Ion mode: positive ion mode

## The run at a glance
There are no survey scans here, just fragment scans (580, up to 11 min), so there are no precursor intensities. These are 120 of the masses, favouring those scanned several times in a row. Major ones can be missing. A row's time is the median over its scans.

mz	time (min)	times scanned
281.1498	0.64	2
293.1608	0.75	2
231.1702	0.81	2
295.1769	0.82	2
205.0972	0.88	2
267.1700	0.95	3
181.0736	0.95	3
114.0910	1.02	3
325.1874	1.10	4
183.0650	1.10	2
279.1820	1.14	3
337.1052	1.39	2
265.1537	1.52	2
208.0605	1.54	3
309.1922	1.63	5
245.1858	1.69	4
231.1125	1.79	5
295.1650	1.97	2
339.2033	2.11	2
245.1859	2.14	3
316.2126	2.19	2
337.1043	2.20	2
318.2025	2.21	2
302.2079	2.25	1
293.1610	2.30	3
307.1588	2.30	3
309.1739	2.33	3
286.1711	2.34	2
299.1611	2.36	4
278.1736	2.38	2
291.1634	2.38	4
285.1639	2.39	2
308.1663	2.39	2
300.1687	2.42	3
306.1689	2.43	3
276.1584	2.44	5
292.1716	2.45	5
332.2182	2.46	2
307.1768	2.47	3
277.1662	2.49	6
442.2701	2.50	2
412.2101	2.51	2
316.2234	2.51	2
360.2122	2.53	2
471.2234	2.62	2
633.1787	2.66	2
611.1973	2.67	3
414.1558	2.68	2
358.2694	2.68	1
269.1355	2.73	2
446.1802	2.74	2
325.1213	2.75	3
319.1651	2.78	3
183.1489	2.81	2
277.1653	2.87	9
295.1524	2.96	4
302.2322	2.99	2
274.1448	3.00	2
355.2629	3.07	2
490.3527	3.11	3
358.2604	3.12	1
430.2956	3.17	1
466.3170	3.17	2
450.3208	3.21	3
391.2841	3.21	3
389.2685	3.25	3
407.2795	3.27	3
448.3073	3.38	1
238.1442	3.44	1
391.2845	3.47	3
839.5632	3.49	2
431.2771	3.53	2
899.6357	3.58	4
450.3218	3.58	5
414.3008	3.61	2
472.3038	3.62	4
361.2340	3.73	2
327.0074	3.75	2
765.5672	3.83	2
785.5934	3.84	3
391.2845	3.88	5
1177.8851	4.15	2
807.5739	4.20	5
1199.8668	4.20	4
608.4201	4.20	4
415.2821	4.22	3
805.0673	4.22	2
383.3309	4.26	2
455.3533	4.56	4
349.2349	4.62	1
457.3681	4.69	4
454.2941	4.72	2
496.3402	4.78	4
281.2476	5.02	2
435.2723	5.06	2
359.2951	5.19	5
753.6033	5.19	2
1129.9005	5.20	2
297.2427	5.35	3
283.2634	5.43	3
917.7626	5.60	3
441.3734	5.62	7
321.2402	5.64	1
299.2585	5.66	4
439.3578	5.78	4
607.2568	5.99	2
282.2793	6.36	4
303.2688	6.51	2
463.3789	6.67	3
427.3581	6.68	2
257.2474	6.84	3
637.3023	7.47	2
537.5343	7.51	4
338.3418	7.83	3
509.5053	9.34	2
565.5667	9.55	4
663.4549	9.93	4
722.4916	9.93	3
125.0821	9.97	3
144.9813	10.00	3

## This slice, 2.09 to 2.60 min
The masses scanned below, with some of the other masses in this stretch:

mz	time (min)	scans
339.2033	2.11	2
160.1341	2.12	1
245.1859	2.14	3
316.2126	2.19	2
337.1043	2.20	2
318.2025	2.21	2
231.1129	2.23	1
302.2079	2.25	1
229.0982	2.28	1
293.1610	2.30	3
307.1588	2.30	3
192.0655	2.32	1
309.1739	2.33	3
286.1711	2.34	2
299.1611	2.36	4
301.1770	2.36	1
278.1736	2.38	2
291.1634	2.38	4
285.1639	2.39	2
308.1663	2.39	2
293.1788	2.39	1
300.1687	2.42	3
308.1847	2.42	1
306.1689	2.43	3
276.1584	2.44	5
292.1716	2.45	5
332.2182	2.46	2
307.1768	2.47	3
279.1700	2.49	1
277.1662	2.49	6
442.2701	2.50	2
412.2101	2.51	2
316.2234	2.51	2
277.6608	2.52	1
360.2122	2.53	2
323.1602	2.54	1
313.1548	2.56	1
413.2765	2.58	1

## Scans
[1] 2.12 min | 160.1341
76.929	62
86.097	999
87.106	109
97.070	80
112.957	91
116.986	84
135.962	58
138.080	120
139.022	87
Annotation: Best ion formula, uncertain: C8H18NO2+. This scan alone may not settle the call. Estimated probability 0.79.
Peaks: 86.097 = C5H12N+ (loss of C3H6O2)

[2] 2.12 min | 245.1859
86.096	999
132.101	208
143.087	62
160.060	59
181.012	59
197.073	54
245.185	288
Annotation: [M+H]+ of C12H24N2O3; probably H-Ile-Leu-OH, CCC(C)C(N)C(=O)NC(CC(C)C)C(=O)O or a near isomer. Estimated probability 0.72.
Peaks: 86.096 = C5H12N+ (loss of C7H13NO3); 132.101 = C6H14NO2+ (loss of C6H11NO); 245.185 = C12H25N2O3+ (precursor)

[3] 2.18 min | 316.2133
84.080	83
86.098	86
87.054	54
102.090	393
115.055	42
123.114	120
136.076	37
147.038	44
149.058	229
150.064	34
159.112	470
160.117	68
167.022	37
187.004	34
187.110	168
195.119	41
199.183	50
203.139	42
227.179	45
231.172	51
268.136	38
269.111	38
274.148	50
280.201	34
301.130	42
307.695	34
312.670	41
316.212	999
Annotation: Best ion formula, uncertain: C16H30NO5+. This scan alone may not settle the call.

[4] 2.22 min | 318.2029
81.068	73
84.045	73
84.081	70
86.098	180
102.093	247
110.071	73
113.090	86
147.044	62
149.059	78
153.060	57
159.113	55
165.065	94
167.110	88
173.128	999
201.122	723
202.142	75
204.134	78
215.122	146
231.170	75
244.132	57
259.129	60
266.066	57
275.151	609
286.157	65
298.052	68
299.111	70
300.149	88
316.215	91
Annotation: Ion C14H28N3O5+, likely [M+H]+ of C14H27N3O5; structure open. This scan alone may not settle the call. Estimated probability 0.76.
Peaks: 84.045 = C4H6NO+; 84.081 = C5H10N+; 110.071 = C5H8N3+; 147.044 = C9H7O2+; 159.113 = C7H15N2O2+ (loss of C7H13NO3); 165.065 = C8H9N2O2+; 173.128 = C8H17N2O2+ (loss of C6H11NO3); 201.122 = C9H17N2O3+ (loss of C5H11NO2); 202.142 = C10H20NO3+ (loss of C4H8N2O2); 204.134 = C8H18N3O3+ (loss of C6H10O2); 231.170 = C11H23N2O3+ (loss of C3H5NO2); 259.129 = C11H19N2O5+ (loss of C3H9N)
Possible structures for C14H27N3O5 [M+H]+ (probability): Ser-Ile-Val, CCC(C)C(NC(=O)C(N)CO)C(=O)NC(C(=O)O)C(C)C 26%; Ser-Leu-Val, CC(C)CC(NC(=O)C(N)CO)C(=O)NC(C(=O)O)C(C)C 13%; Leu-Ser-Val, CC(C)CC(N)C(=O)NC(CO)C(=O)NC(C(=O)O)C(C)C 5%; not listed 56%

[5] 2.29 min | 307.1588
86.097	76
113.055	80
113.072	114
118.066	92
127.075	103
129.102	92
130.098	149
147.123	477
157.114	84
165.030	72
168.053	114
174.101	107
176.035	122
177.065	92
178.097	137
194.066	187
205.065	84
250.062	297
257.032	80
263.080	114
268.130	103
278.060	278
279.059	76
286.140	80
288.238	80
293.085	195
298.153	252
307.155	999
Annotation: By mass alone: 147.123 C5H15N4O+, 86.097 C5H12N+. Often a marker: 86.097 (leucine or isoleucine immonium); isomers are possible.

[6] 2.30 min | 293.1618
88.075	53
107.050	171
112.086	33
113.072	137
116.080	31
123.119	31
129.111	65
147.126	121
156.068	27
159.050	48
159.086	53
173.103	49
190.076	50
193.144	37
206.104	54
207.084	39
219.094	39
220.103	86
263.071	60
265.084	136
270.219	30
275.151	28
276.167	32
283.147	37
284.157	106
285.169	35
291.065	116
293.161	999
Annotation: Mass differences fit H2O to 275.151. By mass alone: 113.072 C5H9N2O+, 107.050 C7H7O+, 88.075 C4H10NO+.

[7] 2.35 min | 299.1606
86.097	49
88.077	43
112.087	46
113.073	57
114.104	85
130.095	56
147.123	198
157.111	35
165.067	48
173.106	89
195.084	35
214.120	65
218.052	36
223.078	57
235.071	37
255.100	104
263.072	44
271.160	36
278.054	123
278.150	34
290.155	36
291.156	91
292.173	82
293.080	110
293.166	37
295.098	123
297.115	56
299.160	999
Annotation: By mass alone: 147.123 C5H15N4O+, 88.077 C4H10NO+, 86.097 C5H12N+. Often a marker: 86.097 (leucine or isoleucine immonium); isomers are possible.

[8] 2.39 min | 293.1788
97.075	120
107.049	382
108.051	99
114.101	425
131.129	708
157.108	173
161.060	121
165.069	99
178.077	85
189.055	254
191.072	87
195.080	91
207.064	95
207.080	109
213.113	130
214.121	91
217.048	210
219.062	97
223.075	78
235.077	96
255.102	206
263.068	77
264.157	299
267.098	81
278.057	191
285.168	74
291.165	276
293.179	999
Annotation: By mass alone: 131.129 C5H15N4+, 114.101 C5H12N3+.

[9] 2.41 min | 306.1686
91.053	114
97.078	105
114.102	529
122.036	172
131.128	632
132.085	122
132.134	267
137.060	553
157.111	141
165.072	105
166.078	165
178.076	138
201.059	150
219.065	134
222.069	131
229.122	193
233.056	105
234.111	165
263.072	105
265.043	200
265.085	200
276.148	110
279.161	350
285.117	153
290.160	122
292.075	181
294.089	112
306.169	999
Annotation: Best ion formula, uncertain: C17H24NO4+. This scan alone may not settle the call. Some main peaks are unassigned, so the spectrum may be mixed.

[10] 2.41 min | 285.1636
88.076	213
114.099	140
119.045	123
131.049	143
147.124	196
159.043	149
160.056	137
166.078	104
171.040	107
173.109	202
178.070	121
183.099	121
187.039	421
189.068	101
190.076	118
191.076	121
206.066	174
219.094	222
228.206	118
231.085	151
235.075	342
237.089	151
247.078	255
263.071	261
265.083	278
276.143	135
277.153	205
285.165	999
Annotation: By mass alone: 147.124 C5H15N4O+, 88.076 C4H10NO+.

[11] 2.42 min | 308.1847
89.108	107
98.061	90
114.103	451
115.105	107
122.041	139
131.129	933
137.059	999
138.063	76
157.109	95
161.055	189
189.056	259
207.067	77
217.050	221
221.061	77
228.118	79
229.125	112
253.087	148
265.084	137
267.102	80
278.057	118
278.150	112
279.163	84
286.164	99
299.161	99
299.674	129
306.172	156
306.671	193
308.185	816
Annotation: Best ion formula, uncertain: C17H26NO4+.

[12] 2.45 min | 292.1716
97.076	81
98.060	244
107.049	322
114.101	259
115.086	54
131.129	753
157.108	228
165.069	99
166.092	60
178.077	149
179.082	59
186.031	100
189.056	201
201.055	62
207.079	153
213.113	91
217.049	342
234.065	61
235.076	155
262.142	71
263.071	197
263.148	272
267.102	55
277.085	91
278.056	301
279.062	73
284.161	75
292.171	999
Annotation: By mass alone: 157.108 C6H13N4O+, 131.129 C5H15N4+.

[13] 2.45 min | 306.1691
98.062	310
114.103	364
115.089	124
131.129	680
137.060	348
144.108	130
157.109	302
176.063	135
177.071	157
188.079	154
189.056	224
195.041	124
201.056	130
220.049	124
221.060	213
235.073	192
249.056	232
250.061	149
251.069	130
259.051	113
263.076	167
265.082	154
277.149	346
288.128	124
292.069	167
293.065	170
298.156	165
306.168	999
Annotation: Best ion formula, uncertain: C17H24NO4+. This scan alone may not settle the call. Some main peaks are unassigned, so the spectrum may be mixed.

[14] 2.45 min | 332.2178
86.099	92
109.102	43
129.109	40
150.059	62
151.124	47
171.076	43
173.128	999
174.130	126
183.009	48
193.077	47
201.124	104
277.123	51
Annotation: Ion C15H30N3O5+, likely [M+H]+ of C15H29N3O5; structure open. Estimated probability 0.79.
Peaks: 109.102 = C8H13+; 171.076 = C7H11N2O3+ (loss of C8H19NO2); 173.128 = C8H17N2O2+ (loss of C7H13NO3); 201.124 = C9H17N2O3+ (loss of C6H13NO2)
Possible structures for C15H29N3O5 [M+H]+ (probability): Ser-Ile-Ile, CCC(C)C(NC(=O)C(NC(=O)C(N)CO)C(C)CC)C(=O)O 20%; Thr-Val-Ile, CCC(C)C(NC(=O)C(NC(=O)C(N)C(C)O)C(C)C)C(=O)O 14%; Ser-Ile-Leu, CCC(C)C(NC(=O)C(N)CO)C(=O)NC(CC(C)C)C(=O)O 9%; Ser-Leu-Leu, CC(C)CC(NC(=O)C(CC(C)C)NC(=O)C(N)CO)C(=O)O 9%; Thr-Val-Leu, CC(C)CC(NC(=O)C(NC(=O)C(N)C(C)O)C(C)C)C(=O)O 9%; not listed 39%

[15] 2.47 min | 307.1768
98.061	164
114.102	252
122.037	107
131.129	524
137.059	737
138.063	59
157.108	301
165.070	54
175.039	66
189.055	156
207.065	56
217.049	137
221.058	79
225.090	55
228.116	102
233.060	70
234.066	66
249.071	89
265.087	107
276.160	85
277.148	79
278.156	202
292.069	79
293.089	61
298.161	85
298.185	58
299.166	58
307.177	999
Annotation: By mass alone: 157.108 C6H13N4O+, 131.129 C5H15N4+, 98.061 C5H8NO+. Ranked ion formulas (unconfirmed): C15H23N4O3+, score 0.29.

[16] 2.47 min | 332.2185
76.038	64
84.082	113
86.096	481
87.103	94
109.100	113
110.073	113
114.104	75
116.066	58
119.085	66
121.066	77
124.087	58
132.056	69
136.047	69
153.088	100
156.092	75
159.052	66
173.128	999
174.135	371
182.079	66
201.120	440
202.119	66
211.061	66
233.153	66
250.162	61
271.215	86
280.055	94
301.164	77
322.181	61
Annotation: Composition C15H30N3O5+; not identified further. This scan alone may not settle the call. Estimated probability 0.92.
Peaks: 76.038 = C2H6NO2+; 84.082 = C5H10N+; 86.096 = C5H12N+; 119.085 = C9H11+; 124.087 = C6H10N3+; 132.056 = C7H6N3+; 173.128 = C8H17N2O2+ (loss of C7H13NO3); 202.119 = C8H16N3O3+ (loss of C7H14O2)
Possible structures for C15H29N3O5 [M+H]+ (probability): Ser-Leu-Leu, CC(C)CC(NC(=O)C(CC(C)C)NC(=O)C(N)CO)C(=O)O 17%; Ser-Ile-Ile, CCC(C)C(NC(=O)C(NC(=O)C(N)CO)C(C)CC)C(=O)O 9%; Ser-Ile-Leu, CCC(C)C(NC(=O)C(N)CO)C(=O)NC(CC(C)C)C(=O)O 5%; Ser-Leu-Ile, CCC(C)C(NC(=O)C(CC(C)C)NC(=O)C(N)CO)C(=O)O 4%; Leu-Ser-Leu, CC(C)CC(N)C(=O)NC(CO)C(=O)NC(CC(C)C)C(=O)O 3%; not listed 62%

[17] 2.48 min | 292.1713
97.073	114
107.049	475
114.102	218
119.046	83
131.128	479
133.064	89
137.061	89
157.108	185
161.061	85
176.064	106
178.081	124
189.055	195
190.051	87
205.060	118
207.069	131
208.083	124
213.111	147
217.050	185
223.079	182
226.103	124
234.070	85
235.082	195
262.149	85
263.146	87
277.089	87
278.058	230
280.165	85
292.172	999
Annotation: By mass alone: 157.108 C6H13N4O+, 131.128 C5H15N4+.

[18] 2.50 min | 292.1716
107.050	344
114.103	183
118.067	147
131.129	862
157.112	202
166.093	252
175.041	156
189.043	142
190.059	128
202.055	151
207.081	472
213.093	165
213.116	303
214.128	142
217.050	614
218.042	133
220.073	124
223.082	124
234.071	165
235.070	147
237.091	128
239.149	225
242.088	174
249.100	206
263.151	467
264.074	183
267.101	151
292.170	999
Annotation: By mass alone: 131.129 C5H15N4+, 107.050 C7H7O+.

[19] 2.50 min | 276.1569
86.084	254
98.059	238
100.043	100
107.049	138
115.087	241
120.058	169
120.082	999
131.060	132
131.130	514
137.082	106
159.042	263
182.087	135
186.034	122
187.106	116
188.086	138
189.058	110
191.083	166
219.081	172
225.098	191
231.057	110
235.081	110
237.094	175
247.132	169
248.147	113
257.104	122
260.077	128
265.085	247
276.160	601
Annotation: By mass alone: 131.130 C5H15N4+, 120.082 C8H10N+, 115.087 C5H11N2O+. Often a marker: 120.082 (phenylalanine immonium); isomers are possible.

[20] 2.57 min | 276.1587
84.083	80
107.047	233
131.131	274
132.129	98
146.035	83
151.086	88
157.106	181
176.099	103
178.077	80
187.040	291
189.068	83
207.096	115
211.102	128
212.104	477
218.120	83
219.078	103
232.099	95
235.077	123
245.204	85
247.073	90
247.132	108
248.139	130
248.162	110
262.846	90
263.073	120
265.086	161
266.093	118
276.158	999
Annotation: Mass differences fit CO to 248.162.

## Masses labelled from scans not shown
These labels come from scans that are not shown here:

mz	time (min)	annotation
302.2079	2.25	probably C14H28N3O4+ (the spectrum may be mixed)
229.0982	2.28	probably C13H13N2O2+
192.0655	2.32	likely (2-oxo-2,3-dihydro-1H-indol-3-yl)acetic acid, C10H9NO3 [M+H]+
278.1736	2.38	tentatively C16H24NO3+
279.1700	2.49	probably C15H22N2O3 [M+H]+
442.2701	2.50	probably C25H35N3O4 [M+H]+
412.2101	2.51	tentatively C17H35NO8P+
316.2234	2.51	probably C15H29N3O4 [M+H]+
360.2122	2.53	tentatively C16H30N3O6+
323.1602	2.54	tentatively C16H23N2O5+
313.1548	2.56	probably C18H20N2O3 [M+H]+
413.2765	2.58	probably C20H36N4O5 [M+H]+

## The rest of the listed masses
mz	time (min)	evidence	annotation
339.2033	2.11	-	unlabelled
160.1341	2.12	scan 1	tentatively C8H18NO2+
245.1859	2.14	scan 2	likely H-Ile-Leu-OH or an isomer, C12H24N2O3 [M+H]+
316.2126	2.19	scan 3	tentatively C16H30NO5+
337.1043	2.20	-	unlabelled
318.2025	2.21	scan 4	probably C14H27N3O5 [M+H]+
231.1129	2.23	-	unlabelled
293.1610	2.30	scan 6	unlabelled
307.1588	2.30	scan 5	unlabelled
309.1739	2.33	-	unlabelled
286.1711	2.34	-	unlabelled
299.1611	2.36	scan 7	unlabelled
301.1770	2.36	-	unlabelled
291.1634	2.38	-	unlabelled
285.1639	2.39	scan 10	unlabelled
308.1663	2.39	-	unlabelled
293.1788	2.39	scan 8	unlabelled
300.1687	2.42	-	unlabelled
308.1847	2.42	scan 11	tentatively C17H26NO4+
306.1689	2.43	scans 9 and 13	tentatively C17H24NO4+ (the spectrum may be mixed)
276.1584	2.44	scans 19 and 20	unlabelled
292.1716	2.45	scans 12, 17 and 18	unlabelled
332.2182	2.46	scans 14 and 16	probably C15H29N3O5 [M+H]+
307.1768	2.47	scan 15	unlabelled
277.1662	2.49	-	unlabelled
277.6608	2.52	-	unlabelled